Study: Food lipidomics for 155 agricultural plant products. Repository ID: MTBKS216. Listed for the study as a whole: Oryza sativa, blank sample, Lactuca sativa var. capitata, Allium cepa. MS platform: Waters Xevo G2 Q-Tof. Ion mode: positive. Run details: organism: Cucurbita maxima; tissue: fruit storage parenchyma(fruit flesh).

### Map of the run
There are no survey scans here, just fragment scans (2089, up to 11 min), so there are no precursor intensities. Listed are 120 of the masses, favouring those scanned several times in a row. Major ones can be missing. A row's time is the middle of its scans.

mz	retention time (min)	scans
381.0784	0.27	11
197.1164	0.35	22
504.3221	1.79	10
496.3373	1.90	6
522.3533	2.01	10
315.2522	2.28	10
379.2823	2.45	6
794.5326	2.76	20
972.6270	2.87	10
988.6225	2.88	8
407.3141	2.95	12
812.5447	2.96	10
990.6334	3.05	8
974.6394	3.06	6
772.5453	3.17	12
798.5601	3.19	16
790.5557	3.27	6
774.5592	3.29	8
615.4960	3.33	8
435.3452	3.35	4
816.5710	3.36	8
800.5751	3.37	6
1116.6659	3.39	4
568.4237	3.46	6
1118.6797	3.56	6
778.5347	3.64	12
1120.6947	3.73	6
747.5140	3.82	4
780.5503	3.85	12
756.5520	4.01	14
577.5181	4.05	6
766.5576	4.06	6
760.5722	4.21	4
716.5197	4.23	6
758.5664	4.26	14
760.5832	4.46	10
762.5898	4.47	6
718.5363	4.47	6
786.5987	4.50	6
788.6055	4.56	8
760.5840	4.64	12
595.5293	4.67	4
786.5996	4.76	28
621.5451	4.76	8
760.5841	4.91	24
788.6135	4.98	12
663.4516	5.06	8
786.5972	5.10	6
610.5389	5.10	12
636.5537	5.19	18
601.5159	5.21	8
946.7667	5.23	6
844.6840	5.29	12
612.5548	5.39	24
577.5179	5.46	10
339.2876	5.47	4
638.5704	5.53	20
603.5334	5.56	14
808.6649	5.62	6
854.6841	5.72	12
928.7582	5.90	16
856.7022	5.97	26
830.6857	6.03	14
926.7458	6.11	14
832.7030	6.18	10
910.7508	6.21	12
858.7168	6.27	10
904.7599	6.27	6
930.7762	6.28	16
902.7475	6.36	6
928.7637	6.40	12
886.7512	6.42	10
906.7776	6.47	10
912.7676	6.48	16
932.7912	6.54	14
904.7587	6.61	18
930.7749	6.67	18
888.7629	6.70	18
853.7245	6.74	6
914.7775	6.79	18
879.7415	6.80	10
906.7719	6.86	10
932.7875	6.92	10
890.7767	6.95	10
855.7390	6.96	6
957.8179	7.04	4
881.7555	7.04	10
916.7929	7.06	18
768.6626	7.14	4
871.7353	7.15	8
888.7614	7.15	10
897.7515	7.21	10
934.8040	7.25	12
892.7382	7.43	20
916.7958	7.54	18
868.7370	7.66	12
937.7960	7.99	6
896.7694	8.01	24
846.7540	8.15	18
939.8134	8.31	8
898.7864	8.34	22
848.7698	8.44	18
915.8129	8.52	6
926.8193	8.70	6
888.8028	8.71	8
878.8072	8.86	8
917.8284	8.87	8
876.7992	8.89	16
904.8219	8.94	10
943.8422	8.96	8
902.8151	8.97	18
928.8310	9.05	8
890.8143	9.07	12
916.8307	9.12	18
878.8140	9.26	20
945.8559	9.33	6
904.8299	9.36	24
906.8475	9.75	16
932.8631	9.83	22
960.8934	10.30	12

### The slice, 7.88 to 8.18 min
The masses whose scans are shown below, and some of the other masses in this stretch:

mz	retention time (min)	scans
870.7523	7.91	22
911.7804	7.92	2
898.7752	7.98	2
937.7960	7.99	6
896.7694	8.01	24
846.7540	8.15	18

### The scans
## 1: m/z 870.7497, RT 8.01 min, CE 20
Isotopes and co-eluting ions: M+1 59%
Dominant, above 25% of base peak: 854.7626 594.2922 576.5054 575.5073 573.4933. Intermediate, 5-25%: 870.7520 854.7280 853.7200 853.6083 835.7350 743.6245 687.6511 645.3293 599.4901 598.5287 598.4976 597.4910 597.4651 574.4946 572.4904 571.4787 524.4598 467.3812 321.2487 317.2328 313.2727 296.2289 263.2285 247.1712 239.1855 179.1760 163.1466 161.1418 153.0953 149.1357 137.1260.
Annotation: Ion formula C55H100NO6+; adduct and structure open. Estimated probability 0.96. Likely class: Glycerolipids.
Fragment ions: 870.7520 C55H100NO6+ precursor; 854.7280 C54H96NO6+ (CH4 lost); 687.6511 C42H87O6+; 598.5287 C40H70O3+•; 598.4976 C39H66O4+•; 597.4910 C39H65O4+; 575.5073 C37H67O4+; 572.4904 C33H66NO6+; 317.2328 C17H33O5+; 313.2727 C19H37O3+

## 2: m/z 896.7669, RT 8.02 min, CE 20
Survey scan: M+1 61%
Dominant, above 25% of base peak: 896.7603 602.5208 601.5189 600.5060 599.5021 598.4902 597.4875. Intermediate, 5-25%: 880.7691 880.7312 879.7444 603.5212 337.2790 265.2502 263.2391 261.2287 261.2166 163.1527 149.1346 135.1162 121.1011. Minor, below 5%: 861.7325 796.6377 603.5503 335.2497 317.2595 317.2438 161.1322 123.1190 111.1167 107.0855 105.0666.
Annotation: triacylglycerol; TG 54:6; C57H98O6; [M+NH4]+.
Fragment ions: 896.7603 C57H102NO6+ precursor; 879.7444 C57H99O6+ (NH3 lost); 861.7325 C57H97O5+ (H2O + NH3 lost); 601.5189 C39H69O4+; 599.5021 C39H67O4+; 597.4875 C39H65O4+; 135.1162 C10H15+; 121.1011 C9H13+

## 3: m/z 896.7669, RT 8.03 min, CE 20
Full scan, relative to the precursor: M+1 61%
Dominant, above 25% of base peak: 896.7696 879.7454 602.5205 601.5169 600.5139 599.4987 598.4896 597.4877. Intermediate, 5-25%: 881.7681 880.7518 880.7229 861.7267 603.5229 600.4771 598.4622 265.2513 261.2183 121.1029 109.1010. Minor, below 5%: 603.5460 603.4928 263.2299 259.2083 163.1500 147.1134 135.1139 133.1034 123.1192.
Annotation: [M+NH4]+ of TG 54:6, C57H98O6 (rule-based lipid annotation).
Fragment ions: 896.7696 C57H102NO6+ precursor; 880.7518 C57H100O6+•; 879.7454 C57H99O6+ (NH3 lost); 603.5460 C43H71O+; 601.5169 C39H69O4+; 600.5139 C39H68O4+•; 597.4877 C39H65O4+; 265.2513 C18H33O+; 109.1010 C8H13+

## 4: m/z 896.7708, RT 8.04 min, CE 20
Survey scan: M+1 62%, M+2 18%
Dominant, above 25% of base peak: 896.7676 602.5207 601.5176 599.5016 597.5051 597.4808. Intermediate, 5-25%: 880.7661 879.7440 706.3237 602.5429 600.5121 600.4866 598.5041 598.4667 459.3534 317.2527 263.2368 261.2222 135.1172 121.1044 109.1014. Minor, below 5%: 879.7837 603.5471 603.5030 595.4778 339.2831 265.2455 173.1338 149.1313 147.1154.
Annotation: Ion formula C57H102NO6+; adduct and structure open. Estimated probability 1.00. Likely class: Glycerolipids.
Fragment ions: 896.7676 C57H102NO6+ precursor; 879.7440 C57H99O6+ (NH3 lost); 602.5429 C43H70O+•; 601.5176 C39H69O4+; 600.5121 C39H68O4+•; 599.5016 C39H67O4+; 598.5041 C35H68NO6+; 597.5051 C36H69O6+; 263.2368 C18H31O+; 261.2222 C18H29O+; 135.1172 C10H15+; 109.1014 C8H13+

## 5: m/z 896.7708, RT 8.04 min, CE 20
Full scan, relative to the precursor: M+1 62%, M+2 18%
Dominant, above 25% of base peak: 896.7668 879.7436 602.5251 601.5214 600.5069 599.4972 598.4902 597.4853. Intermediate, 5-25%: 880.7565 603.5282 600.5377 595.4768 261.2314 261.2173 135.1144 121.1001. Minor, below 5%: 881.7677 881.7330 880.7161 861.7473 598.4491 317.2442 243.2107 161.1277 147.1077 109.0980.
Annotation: Lipid: TG 54:6 (C57H98O6, [M+NH4]+). Sum composition; the individual chains are not resolved.
Fragment ions: 896.7668 C57H102NO6+ precursor; 880.7565 C57H100O6+•; 879.7436 C57H99O6+ (NH3 lost); 601.5214 C39H69O4+; 600.5377 C39H70NO3+; 598.4491 C37H60NO5+; 597.4853 C39H65O4+

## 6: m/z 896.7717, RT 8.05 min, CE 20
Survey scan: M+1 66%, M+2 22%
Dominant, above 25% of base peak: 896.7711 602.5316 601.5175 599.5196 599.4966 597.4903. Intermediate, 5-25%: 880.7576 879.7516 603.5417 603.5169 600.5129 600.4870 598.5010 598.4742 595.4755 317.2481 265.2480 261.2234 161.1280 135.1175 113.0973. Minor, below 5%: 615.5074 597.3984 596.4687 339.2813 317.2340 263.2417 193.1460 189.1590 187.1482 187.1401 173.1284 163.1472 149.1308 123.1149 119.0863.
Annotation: Ion formula C57H102NO6+; adduct and structure open. Estimated probability 0.99. Likely class: Glycerolipids.
Fragment ions: 896.7711 C57H102NO6+ precursor; 880.7576 C57H100O6+•; 602.5316 C35H72NO6+; 601.5175 C39H69O4+; 600.5129 C39H68O4+•; 598.5010 C35H68NO6+; 597.4903 C39H65O4+; 595.4755 C39H63O4+; 317.2481 C21H33O2+; 135.1175 C10H15+; 119.0863 C9H11+

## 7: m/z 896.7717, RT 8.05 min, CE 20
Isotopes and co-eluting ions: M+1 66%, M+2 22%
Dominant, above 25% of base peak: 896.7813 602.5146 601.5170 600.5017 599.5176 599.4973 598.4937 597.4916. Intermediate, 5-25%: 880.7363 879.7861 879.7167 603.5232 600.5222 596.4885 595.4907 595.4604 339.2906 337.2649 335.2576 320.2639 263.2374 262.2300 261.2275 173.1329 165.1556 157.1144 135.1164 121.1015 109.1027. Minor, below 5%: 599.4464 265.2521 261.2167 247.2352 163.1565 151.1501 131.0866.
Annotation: Ion formula C57H102NO6+; adduct and structure open. Estimated probability 1.00. Likely class: Glycerolipids.
Fragment ions: 880.7363 C56H98NO6+ (CH4 lost); 602.5146 C38H68NO4+; 601.5170 C39H69O4+; 600.5222 C35H70NO6+; 600.5017 C38H66NO4+; 598.4937 C39H66O4+•; 597.4916 C39H65O4+; 596.4885 C35H66NO6+; 595.4907 C36H67O6+; 339.2906 C21H39O3+; 335.2576 C21H35O3+; 263.2374 C18H31O+; 173.1329 C13H17+; 135.1164 C10H15+; 121.1015 C9H13+

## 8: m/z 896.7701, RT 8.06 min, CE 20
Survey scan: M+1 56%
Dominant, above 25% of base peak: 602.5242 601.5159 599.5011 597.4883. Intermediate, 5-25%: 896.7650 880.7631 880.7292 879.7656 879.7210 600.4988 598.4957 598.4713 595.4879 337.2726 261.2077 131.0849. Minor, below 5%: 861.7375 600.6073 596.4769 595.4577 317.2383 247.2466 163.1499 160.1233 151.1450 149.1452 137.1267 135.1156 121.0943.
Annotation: Ion formula C57H102NO6+; adduct and structure open. Estimated probability 1.00. Likely class: Glycerolipids.
Fragment ions: 896.7650 C57H102NO6+ precursor; 602.5242 C39H70O4+•; 601.5159 C39H69O4+; 600.4988 C38H66NO4+; 599.5011 C39H67O4+; 598.4957 C39H66O4+•; 597.4883 C39H65O4+; 337.2726 C21H37O3+; 261.2077 C14H29O4+; 131.0849 C10H11+

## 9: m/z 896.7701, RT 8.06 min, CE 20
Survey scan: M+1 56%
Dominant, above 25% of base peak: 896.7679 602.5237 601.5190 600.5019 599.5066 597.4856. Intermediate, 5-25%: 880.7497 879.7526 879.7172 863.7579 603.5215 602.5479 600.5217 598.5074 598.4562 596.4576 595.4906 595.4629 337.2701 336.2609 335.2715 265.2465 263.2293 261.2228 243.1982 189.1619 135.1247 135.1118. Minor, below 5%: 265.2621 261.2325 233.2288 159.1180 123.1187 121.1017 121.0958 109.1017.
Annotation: Ion formula C57H102NO6+; adduct and structure open. Estimated probability 1.00. Likely class: Glycerolipids.
Fragment ions: 896.7679 C57H102NO6+ precursor; 601.5190 C39H69O4+; 600.5217 C35H70NO6+; 600.5019 C38H66NO4+; 599.5066 C39H67O4+; 598.5074 C35H68NO6+; 598.4562 C38H62O5+•; 597.4856 C39H65O4+; 595.4906 C36H67O6+; 595.4629 C38H61NO4+•; 335.2715 C25H35+; 261.2228 C18H29O+; 121.1017 C9H13+

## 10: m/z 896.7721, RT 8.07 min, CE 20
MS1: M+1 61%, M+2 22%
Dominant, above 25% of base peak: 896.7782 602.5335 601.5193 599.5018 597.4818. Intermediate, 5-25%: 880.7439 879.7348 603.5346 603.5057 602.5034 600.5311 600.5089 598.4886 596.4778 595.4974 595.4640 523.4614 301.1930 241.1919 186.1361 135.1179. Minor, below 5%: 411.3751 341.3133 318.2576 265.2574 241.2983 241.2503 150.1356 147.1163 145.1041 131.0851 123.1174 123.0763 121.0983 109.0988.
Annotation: Ion formula C57H102NO6+; adduct and structure open. Estimated probability 0.96. Likely class: Glycerolipids.
Fragment ions: 896.7782 C57H102NO6+ precursor; 880.7439 C56H98NO6+ (CH4 lost); 602.5335 C35H72NO6+; 601.5193 C39H69O4+; 600.5089 C39H68O4+•; 599.5018 C39H67O4+; 596.4778 C39H64O4+•; 147.1163 C11H15+; 135.1179 C10H15+; 131.0851 C10H11+

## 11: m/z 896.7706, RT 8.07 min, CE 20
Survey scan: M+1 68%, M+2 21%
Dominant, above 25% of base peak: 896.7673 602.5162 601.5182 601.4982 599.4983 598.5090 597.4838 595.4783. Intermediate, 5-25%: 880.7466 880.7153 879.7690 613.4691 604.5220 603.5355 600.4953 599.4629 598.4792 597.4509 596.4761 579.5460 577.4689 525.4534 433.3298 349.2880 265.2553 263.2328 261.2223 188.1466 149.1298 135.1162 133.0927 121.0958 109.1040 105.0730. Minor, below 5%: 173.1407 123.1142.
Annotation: Ion formula C57H102NO6+; adduct and structure open. Estimated probability 0.95. Likely class: Glycerolipids.
Fragment ions: 896.7673 C57H102NO6+ precursor; 879.7690 C57H101NO5+•; 603.5355 C39H71O4+; 602.5162 C38H68NO4+; 601.5182 C39H69O4+; 600.4953 C38H66NO4+; 599.4629 C38H63O5+; 598.4792 C38H64NO4+; 597.4838 C39H65O4+; 597.4509 C38H61O5+; 596.4761 C39H64O4+•; 595.4783 C35H65NO6+•; 579.5460 C41H71O+; 525.4534 C32H61O5+; 433.3298 C27H45O4+; 349.2880 C26H37+; 261.2223 C18H29O+; 135.1162 C10H15+

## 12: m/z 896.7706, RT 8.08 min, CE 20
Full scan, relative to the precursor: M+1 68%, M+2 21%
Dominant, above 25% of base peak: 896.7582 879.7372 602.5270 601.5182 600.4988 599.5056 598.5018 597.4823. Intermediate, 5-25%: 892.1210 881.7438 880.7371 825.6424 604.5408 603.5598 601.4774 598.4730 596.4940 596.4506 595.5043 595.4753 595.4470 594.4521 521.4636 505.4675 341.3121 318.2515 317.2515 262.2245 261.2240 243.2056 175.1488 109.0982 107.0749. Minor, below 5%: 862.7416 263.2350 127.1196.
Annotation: Ion formula C57H102NO6+; adduct and structure open. Estimated probability 0.99. Likely class: Glycerolipids.
Fragment ions: 881.7438 C56H99NO6+•; 880.7371 C56H98NO6+ (CH4 lost); 602.5270 C39H70O4+•; 601.5182 C39H69O4+; 600.4988 C38H66NO4+; 599.5056 C39H67O4+; 598.5018 C35H68NO6+; 595.4753 C39H63O4+; 175.1488 C13H19+

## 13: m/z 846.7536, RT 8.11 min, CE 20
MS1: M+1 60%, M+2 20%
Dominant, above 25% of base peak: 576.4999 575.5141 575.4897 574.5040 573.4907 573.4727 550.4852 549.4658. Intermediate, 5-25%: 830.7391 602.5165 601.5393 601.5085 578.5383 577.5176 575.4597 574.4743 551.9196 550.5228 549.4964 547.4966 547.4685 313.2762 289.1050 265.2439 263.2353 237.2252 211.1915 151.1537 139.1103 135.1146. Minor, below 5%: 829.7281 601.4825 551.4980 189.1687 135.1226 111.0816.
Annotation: Ion formula C53H100NO6+; adduct and structure open. Estimated probability 0.95. Likely class: Glycerolipids.
Fragment ions: 829.7281 C53H97O6+ (NH3 lost); 602.5165 C38H68NO4+; 601.5393 C36H73O6+; 601.5085 C38H67NO4+•; 576.4999 C36H66NO4+; 575.4897 C36H65NO4+•; 574.5040 C33H68NO6+; 573.4907 C37H65O4+; 573.4727 C36H63NO4+•; 550.5228 C35H68NO3+; 550.4852 C34H64NO4+; 547.4685 C35H63O4+; 263.2353 C18H31O+; 111.0816 C7H11O+

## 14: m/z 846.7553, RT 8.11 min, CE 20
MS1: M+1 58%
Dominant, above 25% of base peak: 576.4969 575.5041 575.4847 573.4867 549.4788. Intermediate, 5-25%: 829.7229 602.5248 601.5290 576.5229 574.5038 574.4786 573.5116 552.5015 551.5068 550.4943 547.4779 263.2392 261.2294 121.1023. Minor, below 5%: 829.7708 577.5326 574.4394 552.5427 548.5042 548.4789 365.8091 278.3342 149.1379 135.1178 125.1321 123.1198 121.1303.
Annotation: Ion formula C53H100NO6+; adduct and structure open. Estimated probability 0.96. Likely class: Glycerolipids.
Fragment ions: 829.7229 C53H97O6+ (NH3 lost); 576.5229 C33H70NO6+; 576.4969 C36H66NO4+; 575.5041 C37H67O4+; 574.5038 C33H68NO6+; 573.4867 C37H65O4+; 552.5015 C34H66NO4+; 551.5068 C35H67O4+; 549.4788 C34H63NO4+•; 125.1321 C9H17+; 121.1023 C9H13+

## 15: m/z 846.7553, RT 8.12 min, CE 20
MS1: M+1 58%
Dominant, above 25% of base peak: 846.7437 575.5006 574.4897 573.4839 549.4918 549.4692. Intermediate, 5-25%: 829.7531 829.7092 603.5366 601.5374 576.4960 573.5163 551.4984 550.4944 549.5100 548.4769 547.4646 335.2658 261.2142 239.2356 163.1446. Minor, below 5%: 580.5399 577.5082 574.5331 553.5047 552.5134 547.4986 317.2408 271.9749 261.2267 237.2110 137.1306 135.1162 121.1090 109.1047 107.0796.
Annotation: Ion formula C53H100NO6+; adduct and structure open. Estimated probability 0.94. Likely class: Glycerolipids.
Fragment ions: 603.5366 C39H71O4+; 601.5374 C36H73O6+; 576.4960 C36H66NO4+; 575.5006 C37H67O4+; 573.4839 C37H65O4+; 239.2356 C16H31O+; 135.1162 C10H15+

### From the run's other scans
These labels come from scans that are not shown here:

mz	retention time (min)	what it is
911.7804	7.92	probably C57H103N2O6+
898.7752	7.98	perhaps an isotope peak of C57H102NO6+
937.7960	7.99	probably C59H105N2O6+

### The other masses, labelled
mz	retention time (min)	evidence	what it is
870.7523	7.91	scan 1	C55H100NO6+
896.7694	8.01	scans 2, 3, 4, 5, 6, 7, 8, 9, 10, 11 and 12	TG 54:6, C57H98O6 [M+NH4]+
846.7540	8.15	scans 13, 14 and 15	C53H100NO6+